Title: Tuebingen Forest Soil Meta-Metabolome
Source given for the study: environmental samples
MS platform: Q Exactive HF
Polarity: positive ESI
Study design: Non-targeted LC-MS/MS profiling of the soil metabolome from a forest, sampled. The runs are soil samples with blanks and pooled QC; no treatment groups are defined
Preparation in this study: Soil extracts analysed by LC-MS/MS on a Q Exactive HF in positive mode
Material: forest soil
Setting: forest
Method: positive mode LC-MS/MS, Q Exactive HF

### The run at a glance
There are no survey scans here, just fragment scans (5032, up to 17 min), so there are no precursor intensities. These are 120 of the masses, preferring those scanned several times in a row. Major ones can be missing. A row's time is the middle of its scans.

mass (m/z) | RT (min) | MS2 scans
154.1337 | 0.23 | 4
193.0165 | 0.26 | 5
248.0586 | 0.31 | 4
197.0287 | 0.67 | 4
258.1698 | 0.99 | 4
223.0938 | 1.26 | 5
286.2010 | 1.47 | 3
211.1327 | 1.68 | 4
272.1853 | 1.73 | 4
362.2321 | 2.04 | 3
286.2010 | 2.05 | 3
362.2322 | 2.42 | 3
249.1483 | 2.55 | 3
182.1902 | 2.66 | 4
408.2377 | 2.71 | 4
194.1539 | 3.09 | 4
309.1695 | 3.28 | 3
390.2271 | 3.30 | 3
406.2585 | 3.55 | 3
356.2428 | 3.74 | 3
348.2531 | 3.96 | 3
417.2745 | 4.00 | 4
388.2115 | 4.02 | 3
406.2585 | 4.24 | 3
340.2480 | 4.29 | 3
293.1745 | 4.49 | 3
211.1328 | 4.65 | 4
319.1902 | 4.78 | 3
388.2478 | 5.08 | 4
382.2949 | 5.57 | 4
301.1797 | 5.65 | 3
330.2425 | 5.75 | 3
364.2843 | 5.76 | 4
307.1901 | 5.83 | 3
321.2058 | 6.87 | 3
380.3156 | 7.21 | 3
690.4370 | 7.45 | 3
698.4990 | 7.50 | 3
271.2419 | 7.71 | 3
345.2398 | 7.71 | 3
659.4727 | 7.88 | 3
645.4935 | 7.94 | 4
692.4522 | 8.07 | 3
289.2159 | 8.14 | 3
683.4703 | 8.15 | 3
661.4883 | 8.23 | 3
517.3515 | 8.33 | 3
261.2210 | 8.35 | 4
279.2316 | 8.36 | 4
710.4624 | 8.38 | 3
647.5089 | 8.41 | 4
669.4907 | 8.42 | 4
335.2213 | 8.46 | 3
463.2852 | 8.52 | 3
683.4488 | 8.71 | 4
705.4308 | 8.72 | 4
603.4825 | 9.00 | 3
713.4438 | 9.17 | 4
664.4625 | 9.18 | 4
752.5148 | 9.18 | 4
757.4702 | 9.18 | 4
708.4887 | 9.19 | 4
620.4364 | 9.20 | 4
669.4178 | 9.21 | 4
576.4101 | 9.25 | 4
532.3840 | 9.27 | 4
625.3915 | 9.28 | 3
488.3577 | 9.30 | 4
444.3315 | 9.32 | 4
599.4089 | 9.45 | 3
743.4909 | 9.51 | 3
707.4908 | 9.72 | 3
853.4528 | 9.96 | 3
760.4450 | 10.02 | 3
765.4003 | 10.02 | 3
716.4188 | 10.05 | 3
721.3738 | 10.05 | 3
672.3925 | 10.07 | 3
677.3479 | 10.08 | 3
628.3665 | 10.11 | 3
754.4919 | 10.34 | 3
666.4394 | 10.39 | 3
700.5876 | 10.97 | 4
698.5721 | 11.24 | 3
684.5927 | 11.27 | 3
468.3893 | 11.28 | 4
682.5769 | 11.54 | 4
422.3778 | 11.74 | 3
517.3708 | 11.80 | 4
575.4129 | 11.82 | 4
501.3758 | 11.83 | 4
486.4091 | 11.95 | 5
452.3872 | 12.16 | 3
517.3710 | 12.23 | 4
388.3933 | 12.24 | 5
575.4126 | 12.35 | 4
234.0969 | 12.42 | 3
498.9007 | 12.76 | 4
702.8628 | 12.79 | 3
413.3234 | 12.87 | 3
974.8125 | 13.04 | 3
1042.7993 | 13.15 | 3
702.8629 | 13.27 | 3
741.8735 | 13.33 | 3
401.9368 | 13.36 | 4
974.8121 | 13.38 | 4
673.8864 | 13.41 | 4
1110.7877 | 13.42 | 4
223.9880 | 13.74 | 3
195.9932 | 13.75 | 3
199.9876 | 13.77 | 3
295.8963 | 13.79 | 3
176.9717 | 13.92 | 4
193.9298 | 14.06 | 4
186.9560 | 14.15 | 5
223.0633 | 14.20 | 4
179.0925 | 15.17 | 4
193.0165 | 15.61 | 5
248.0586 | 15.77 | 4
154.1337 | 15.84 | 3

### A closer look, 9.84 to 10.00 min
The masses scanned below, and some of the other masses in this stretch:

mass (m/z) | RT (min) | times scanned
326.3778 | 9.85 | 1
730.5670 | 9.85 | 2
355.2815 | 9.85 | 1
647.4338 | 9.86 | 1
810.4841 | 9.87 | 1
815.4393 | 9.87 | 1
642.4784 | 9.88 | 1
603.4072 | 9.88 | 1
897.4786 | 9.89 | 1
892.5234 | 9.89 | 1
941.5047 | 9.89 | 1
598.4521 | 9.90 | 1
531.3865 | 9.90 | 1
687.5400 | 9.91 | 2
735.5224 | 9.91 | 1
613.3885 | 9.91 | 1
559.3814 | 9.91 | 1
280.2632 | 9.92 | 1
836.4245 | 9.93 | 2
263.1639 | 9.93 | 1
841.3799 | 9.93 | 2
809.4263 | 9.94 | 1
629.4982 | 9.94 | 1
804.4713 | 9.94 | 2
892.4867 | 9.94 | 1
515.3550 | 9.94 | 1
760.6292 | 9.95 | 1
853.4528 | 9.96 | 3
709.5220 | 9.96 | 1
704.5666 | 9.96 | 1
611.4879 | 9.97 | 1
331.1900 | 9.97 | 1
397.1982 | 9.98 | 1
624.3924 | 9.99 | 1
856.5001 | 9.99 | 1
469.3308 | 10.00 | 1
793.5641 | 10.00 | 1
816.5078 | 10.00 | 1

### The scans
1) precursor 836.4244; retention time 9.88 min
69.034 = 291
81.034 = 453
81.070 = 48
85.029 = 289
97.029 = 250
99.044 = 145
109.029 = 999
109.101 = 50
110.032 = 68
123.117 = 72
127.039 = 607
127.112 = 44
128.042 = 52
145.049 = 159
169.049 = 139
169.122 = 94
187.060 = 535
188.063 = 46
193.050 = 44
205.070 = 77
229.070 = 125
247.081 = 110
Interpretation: By mass alone: 169.122 C10H17O2+, 169.049 C8H9O4+, 145.049 C6H9O4+, 127.039 C6H7O3+, 109.029 C6H5O2+, 99.044 C5H7O2+, 97.029 C5H5O2+, 85.029 C4H5O2+, 81.034 C5H5O+.

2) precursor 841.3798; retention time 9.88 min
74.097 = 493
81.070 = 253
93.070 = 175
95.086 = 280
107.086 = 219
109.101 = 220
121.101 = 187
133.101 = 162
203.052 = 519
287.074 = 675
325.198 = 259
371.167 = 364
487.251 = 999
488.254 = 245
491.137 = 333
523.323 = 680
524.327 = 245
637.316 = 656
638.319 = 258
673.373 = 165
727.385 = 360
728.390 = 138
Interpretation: By mass alone: 109.101 C8H13+, 107.086 C8H11+, 95.086 C7H11+, 93.070 C7H9+, 81.070 C6H9+, 74.097 C4H12N+.

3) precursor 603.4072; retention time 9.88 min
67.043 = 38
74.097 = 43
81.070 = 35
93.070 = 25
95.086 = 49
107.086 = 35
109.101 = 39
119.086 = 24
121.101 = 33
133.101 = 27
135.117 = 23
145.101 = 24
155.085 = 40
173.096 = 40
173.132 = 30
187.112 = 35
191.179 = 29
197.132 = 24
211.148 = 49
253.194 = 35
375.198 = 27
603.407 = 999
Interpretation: By mass alone: 155.085 C12H11+, 119.086 C9H11+, 109.101 C8H13+, 107.086 C8H11+, 95.086 C7H11+, 93.070 C7H9+, 81.070 C6H9+, 74.097 C4H12N+.

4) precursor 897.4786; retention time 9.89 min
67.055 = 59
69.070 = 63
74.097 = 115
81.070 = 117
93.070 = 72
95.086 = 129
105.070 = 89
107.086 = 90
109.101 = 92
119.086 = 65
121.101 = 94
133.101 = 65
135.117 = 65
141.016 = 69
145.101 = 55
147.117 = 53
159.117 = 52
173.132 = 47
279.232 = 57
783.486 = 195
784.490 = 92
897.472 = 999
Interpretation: By mass alone: 119.086 C9H11+, 109.101 C8H13+, 107.086 C8H11+, 105.070 C8H9+, 95.086 C7H11+, 93.070 C7H9+, 81.070 C6H9+, 74.097 C4H12N+.

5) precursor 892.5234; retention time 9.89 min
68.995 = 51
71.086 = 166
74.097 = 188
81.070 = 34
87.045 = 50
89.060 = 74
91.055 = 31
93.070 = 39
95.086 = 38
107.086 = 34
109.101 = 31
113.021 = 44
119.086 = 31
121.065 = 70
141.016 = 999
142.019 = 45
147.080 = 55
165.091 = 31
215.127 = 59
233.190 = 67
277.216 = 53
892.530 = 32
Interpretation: By mass alone: 121.065 C8H9O+, 89.060 C4H9O2+, 87.045 C4H7O2+, 74.097 C4H12N+.

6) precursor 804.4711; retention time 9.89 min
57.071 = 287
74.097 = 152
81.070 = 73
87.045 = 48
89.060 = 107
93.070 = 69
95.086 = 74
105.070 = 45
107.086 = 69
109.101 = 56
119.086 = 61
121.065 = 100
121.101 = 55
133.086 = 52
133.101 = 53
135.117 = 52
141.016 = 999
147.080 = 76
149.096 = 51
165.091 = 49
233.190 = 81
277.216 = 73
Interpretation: By mass alone: 121.065 C8H9O+, 119.086 C9H11+, 109.101 C8H13+, 107.086 C8H11+, 95.086 C7H11+, 93.070 C7H9+, 89.060 C4H9O2+, 81.070 C6H9+, 74.097 C4H12N+.

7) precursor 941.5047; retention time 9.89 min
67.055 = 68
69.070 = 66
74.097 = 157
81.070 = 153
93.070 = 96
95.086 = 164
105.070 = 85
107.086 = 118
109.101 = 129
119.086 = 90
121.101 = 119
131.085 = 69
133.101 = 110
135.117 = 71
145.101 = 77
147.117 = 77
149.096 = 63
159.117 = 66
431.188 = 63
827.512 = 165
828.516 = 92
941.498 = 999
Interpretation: By mass alone: 119.086 C9H11+, 109.101 C8H13+, 107.086 C8H11+, 105.070 C8H9+, 95.086 C7H11+, 93.070 C7H9+, 81.070 C6H9+, 74.097 C4H12N+, 67.055 C5H7+.

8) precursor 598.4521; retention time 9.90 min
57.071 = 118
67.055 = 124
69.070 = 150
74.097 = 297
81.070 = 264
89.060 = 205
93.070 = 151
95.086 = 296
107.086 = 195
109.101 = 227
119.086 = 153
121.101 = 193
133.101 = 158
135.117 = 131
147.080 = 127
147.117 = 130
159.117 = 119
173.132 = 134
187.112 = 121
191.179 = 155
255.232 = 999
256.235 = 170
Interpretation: Ion formula probably C30H64NO10+. The call may need more than this one scan. Estimated probability 0.76.
Peak assignments:
- 57.071 C4H9+
- 67.055 C5H7+
- 69.070 C5H9+
- 81.070 C6H9+
- 89.060 C4H9O2+
- 93.070 C7H9+
- 95.086 C7H11+
- 107.086 C8H11+
- 109.101 C8H13+
- 119.086 C9H11+
- 187.112 C13H15O+
- 191.179 C14H23+
- 255.232 C16H31O2+

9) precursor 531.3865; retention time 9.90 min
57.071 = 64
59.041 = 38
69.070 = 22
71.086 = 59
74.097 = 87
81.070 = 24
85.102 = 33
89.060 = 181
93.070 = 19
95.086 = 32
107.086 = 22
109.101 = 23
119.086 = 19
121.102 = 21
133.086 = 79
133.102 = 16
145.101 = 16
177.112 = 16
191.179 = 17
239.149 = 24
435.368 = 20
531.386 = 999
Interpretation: C27H56NaO8+; most likely C27H56O8 as [M+Na]+. No structure assigned. This ion alone may not settle the call. Estimated probability 0.91.
Peak assignments:
- 57.071 C4H9+
- 69.070 C5H9+
- 71.086 C5H11+
- 81.070 C6H9+
- 85.102 C6H13+
- 93.070 C7H9+
- 95.086 C7H11+
- 107.086 C8H11+
- 109.101 C8H13+
- 119.086 C9H11+
- 191.179 C14H23+
- 239.149 C10H23O6+
- 435.368 C24H51O6+ (C3H5NaO2 lost)
- 531.386 C27H56NaO8+ (precursor)

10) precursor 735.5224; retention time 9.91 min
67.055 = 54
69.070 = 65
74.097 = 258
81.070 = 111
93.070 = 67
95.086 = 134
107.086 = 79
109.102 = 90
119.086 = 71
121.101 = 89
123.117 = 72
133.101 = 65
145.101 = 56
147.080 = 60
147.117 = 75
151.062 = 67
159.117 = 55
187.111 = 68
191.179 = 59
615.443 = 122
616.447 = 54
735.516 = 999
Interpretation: By mass alone: 151.062 C6H7N4O+, 119.086 C9H11+, 109.102 C8H13+, 107.086 C8H11+, 95.086 C7H11+, 93.070 C7H9+, 81.070 C6H9+.

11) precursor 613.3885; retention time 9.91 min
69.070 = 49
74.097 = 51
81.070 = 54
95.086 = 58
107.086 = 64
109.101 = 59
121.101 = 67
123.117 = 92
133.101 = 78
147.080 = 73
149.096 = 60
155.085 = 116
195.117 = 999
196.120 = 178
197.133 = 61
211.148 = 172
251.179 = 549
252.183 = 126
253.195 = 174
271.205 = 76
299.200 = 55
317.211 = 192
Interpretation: Tentative formulas, best first: C40H53O5+ 0.64. If right, neutral C40H52O5, [M+H]+. Assuming C40H53O5+: peaks explained: 317.211 C20H29O3+, 299.200 C20H27O2+, 271.205 C19H27O+, 253.195 C19H25+, 251.179 C19H23+, 211.148 C16H19+, 197.133 C15H17+, 195.117 C15H15+, 155.085 C12H11+, 109.101 C8H13+, 107.086 C8H11+, 95.086 C7H11+, 81.070 C6H9+, 69.070 C5H9+.

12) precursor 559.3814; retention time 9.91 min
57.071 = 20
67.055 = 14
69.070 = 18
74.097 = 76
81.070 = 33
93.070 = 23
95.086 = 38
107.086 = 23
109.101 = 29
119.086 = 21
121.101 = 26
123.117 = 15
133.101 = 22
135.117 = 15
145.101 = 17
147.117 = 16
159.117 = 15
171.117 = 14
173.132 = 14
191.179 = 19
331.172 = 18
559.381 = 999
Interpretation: Ion formula probably C28H56NaO9+. This ion alone may not settle the call. Estimated probability 0.77.
Peak assignments:
- 57.071 C4H9+
- 67.055 C5H7+
- 69.070 C5H9+
- 81.070 C6H9+
- 93.070 C7H9+
- 95.086 C7H11+
- 107.086 C8H11+
- 109.101 C8H13+
- 119.086 C9H11+
- 191.179 C14H23+
- 559.381 C28H56NaO9+ (precursor)

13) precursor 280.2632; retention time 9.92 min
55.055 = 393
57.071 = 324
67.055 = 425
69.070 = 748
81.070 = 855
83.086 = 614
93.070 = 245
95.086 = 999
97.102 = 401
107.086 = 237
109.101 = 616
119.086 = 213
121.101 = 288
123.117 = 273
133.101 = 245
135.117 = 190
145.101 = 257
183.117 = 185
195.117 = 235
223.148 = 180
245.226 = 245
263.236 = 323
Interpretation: Tentatively the lipid FA 18:2 amide (C18H33NO, [M+H]+). Estimated probability 0.64.
Peak assignments:
- 55.055 C4H7+
- 57.071 C4H9+
- 67.055 C5H7+
- 69.070 C5H9+
- 81.070 C6H9+
- 83.086 C6H11+
- 93.070 C7H9+
- 95.086 C7H11+
- 97.102 C7H13+
- 107.086 C8H11+
- 109.101 C8H13+
- 119.086 C9H11+
- 245.226 C18H29+ (H2O + NH3 lost)

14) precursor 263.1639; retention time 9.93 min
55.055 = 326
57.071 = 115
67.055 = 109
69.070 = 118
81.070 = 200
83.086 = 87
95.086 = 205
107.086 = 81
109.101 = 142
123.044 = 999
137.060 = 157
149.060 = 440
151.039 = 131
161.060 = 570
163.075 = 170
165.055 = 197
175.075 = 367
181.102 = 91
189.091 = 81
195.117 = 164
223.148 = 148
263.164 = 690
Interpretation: Composition C16H23O3+; not identified further. Estimated probability 1.00.
Peak assignments:
- 55.055 C4H7+
- 57.071 C4H9+
- 67.055 C5H7+
- 69.070 C5H9+
- 81.070 C6H9+
- 83.086 C6H11+
- 95.086 C7H11+
- 107.086 C8H11+
- 109.101 C8H13+
- 123.044 C7H7O2+
- 137.060 C8H9O2+
- 149.060 C9H9O2+
- 151.039 C8H7O3+
- 161.060 C10H9O2+
- 163.075 C10H11O2+
- 165.055 C9H9O3+ (C7H14 lost)
- 175.075 C11H11O2+ (C5H12O lost)
- 181.102 C14H13+
- 189.091 C12H13O2+ (C4H10O lost)
- 195.117 C15H15+
- 263.164 C16H23O3+ (precursor)

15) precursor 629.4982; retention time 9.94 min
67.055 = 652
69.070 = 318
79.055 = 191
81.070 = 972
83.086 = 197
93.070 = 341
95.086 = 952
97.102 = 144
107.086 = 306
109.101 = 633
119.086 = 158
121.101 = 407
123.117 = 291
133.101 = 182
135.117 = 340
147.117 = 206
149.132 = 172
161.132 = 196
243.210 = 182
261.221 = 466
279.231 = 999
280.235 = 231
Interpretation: Composition C36H69O8+; not identified further. Estimated probability 0.92. Class: Fatty Acyls.
Peak assignments:
- 67.055 C5H7+
- 69.070 C5H9+
- 79.055 C6H7+
- 81.070 C6H9+
- 83.086 C6H11+
- 93.070 C7H9+
- 95.086 C7H11+
- 97.102 C7H13+
- 107.086 C8H11+
- 109.101 C8H13+
- 119.086 C9H11+
- 149.132 C11H17+
- 161.132 C12H17+
- 243.210 C18H27+
- 261.221 C18H29O+
- 279.231 C18H31O2+

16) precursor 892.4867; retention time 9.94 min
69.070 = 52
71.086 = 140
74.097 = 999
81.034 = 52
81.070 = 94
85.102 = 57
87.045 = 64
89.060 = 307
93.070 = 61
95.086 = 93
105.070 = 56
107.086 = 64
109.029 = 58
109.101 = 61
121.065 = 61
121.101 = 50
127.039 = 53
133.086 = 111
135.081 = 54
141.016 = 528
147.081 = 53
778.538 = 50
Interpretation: By mass alone: 135.081 C9H11O+, 127.039 C6H7O3+, 121.065 C8H9O+, 109.101 C8H13+, 109.029 C6H5O2+, 107.086 C8H11+, 105.070 C8H9+, 95.086 C7H11+, 93.070 C7H9+, 89.060 C4H9O2+, 87.045 C4H7O2+, 85.102 C6H13+, 81.070 C6H9+, 74.097 C4H12N+, 71.086 C5H11+, 69.070 C5H9+. Possible markers: 89.060 (polyethylene glycol unit).

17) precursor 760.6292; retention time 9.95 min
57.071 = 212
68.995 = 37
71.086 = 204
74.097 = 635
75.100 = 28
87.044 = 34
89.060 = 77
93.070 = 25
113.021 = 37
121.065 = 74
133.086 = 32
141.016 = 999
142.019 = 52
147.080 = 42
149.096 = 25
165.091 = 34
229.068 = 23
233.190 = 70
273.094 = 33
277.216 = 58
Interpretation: By mass alone: 121.065 C8H9O+, 89.060 C4H9O2+, 74.097 C4H12N+, 71.086 C5H11+.

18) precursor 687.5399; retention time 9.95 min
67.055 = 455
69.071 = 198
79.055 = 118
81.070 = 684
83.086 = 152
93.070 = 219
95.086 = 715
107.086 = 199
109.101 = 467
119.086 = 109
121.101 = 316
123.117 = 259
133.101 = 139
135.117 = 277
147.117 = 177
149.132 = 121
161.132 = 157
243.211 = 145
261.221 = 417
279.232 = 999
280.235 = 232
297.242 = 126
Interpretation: Tentative formulas, best first: C39H75O9+ 0.84. If right, neutral C39H74O9, [M+H]+. Assuming C39H75O9+: fragment formulas: 297.242 C18H33O3+, 279.232 C18H31O2+, 261.221 C18H29O+, 243.211 C18H27+, 161.132 C12H17+, 149.132 C11H17+, 119.086 C9H11+, 109.101 C8H13+, 107.086 C8H11+, 95.086 C7H11+, 93.070 C7H9+, 83.086 C6H11+, 81.070 C6H9+, 79.055 C6H7+, 69.071 C5H9+, 67.055 C5H7+.

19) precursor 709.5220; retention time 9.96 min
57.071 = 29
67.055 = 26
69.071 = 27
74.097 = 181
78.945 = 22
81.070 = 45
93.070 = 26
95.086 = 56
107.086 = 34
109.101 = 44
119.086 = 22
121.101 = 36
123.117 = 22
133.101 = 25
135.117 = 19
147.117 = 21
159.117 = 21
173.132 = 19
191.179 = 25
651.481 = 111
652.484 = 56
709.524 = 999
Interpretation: By mass alone: 119.086 C9H11+, 109.101 C8H13+, 107.086 C8H11+, 95.086 C7H11+, 93.070 C7H9+, 74.097 C4H12N+.

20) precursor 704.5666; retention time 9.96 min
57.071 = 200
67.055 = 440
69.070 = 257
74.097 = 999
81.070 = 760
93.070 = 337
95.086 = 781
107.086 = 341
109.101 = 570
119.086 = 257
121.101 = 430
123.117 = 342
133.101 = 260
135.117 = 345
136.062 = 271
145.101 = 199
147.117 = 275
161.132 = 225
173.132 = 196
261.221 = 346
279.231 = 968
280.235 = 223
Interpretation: Tentative formulas, best first: C39H78NO9+ 0.71. Assuming C39H78NO9+: peaks explained: 279.231 C18H31O2+, 161.132 C12H17+, 119.086 C9H11+, 109.101 C8H13+, 107.086 C8H11+, 95.086 C7H11+, 93.070 C7H9+, 81.070 C6H9+, 74.097 C4H12N+, 69.070 C5H9+, 67.055 C5H7+, 57.071 C4H9+.

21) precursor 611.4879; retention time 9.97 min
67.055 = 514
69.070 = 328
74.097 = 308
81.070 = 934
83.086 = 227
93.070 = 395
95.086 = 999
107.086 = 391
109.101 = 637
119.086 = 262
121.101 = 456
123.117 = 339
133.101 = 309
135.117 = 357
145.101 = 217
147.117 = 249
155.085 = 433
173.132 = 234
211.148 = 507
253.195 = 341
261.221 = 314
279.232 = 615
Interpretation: Ion formula probably C36H67O7+. Estimated probability 0.77.
Chance of each structure for C36H68O8 [M+H-H2O]+:
- CCCCCC=CCC(O)C(O)CCCCCCCC(=O)OC(CCCCCCCC(=O)O)C(O)CCCCCCCCO (in silico) (7%)
- CCCCCC=CCC(O)C(O)CCCCCCCC(=O)OC(CCCCCCCC(=O)O)C(O)CC(O)CCCCCC (in silico) (6%)
- something else (87%)
Peak assignments:
- 67.055 C5H7+
- 69.070 C5H9+
- 81.070 C6H9+
- 83.086 C6H11+
- 93.070 C7H9+
- 95.086 C7H11+
- 107.086 C8H11+
- 109.101 C8H13+
- 119.086 C9H11+
- 155.085 C12H11+
- 211.148 C16H19+
- 253.195 C19H25+
- 261.221 C18H29O+
- 279.232 C18H31O2+

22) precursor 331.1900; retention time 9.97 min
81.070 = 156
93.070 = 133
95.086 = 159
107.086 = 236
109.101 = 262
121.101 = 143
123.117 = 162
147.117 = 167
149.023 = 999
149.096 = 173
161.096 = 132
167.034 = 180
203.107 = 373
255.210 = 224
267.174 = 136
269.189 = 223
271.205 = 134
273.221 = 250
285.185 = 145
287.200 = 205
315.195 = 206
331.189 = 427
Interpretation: C20H27O4+; most likely C20H26O4 as [M+H]+. No structure assigned. Estimated probability 0.91.
Chance of each structure for C20H26O4 [M+H]+:
- 15-Hydroxy-7-oxodehydroabietic acid, CC(C)(O)c1ccc2c(c1)C(=O)CC1C(C)(C(=O)O)CCCC21C (15%)
- something else (85%)
Peak assignments:
- 81.070 C6H9+
- 93.070 C7H9+
- 95.086 C7H11+
- 107.086 C8H11+
- 109.101 C8H13+
- 149.023 C8H5O3+
- 161.096 C11H13O+
- 167.034 C8H7O4+
- 203.107 C13H15O2+
- 267.174 C19H23O+ (CH2O2 + H2O lost)
- 269.189 C19H25O+ (CH2O3 lost)
- 285.185 C19H25O2+ (CH2O2 lost)
- 287.200 C19H27O2+ (CO2 lost)
- 331.189 C20H27O4+ (precursor)

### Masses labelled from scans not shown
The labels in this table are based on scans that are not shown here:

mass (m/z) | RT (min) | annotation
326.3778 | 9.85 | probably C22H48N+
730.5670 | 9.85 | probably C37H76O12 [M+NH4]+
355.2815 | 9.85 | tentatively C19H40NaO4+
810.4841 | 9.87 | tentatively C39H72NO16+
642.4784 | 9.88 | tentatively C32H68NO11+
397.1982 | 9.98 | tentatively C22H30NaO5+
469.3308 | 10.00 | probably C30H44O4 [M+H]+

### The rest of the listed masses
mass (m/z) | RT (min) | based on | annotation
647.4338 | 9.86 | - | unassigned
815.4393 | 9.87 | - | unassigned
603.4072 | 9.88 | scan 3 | unassigned
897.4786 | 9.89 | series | probably an ethoxylated polymer, one of a series with steps of C2H4O
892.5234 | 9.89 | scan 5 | unassigned
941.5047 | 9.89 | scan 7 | unassigned
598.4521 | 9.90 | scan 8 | tentatively C30H64NO10+
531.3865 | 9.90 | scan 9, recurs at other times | probably C27H56O8 [M+Na]+ (perhaps background, or a peak's tail)
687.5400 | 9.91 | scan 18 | unassigned
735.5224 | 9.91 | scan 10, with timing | probably [M+Na]+ of the molecule that gives 730.5670 (C37H76O12)
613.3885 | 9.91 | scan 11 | unassigned
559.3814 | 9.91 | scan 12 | tentatively C28H56NaO9+
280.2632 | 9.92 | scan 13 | tentatively FA 18:2 amide, C18H33NO [M+H]+
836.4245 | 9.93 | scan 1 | unassigned
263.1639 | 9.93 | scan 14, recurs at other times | C16H23O3+ (perhaps background, or a peak's tail)
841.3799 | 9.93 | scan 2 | unassigned
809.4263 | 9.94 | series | probably an ethoxylated polymer, one of a series with steps of C2H4O
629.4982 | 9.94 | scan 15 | C36H69O8+
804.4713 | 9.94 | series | probably an ethoxylated polymer, one of a series with steps of C2H4O
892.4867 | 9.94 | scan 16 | unassigned
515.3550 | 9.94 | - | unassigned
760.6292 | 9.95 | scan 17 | unassigned
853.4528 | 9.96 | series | probably an ethoxylated polymer, one of a series with steps of C2H4O
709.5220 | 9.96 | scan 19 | unassigned
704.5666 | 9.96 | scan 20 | unassigned
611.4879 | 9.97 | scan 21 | tentatively C36H67O7+
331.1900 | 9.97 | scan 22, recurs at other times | probably C20H26O4 [M+H]+ (perhaps background, or a peak's tail)
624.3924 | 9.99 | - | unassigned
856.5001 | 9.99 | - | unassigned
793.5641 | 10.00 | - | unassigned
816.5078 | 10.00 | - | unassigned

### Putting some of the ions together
- At 9.85 min, 2 masses probably come from one molecule, C37H76O12: 730.5670 [M+NH4]+ and 735.5224 [M+Na]+.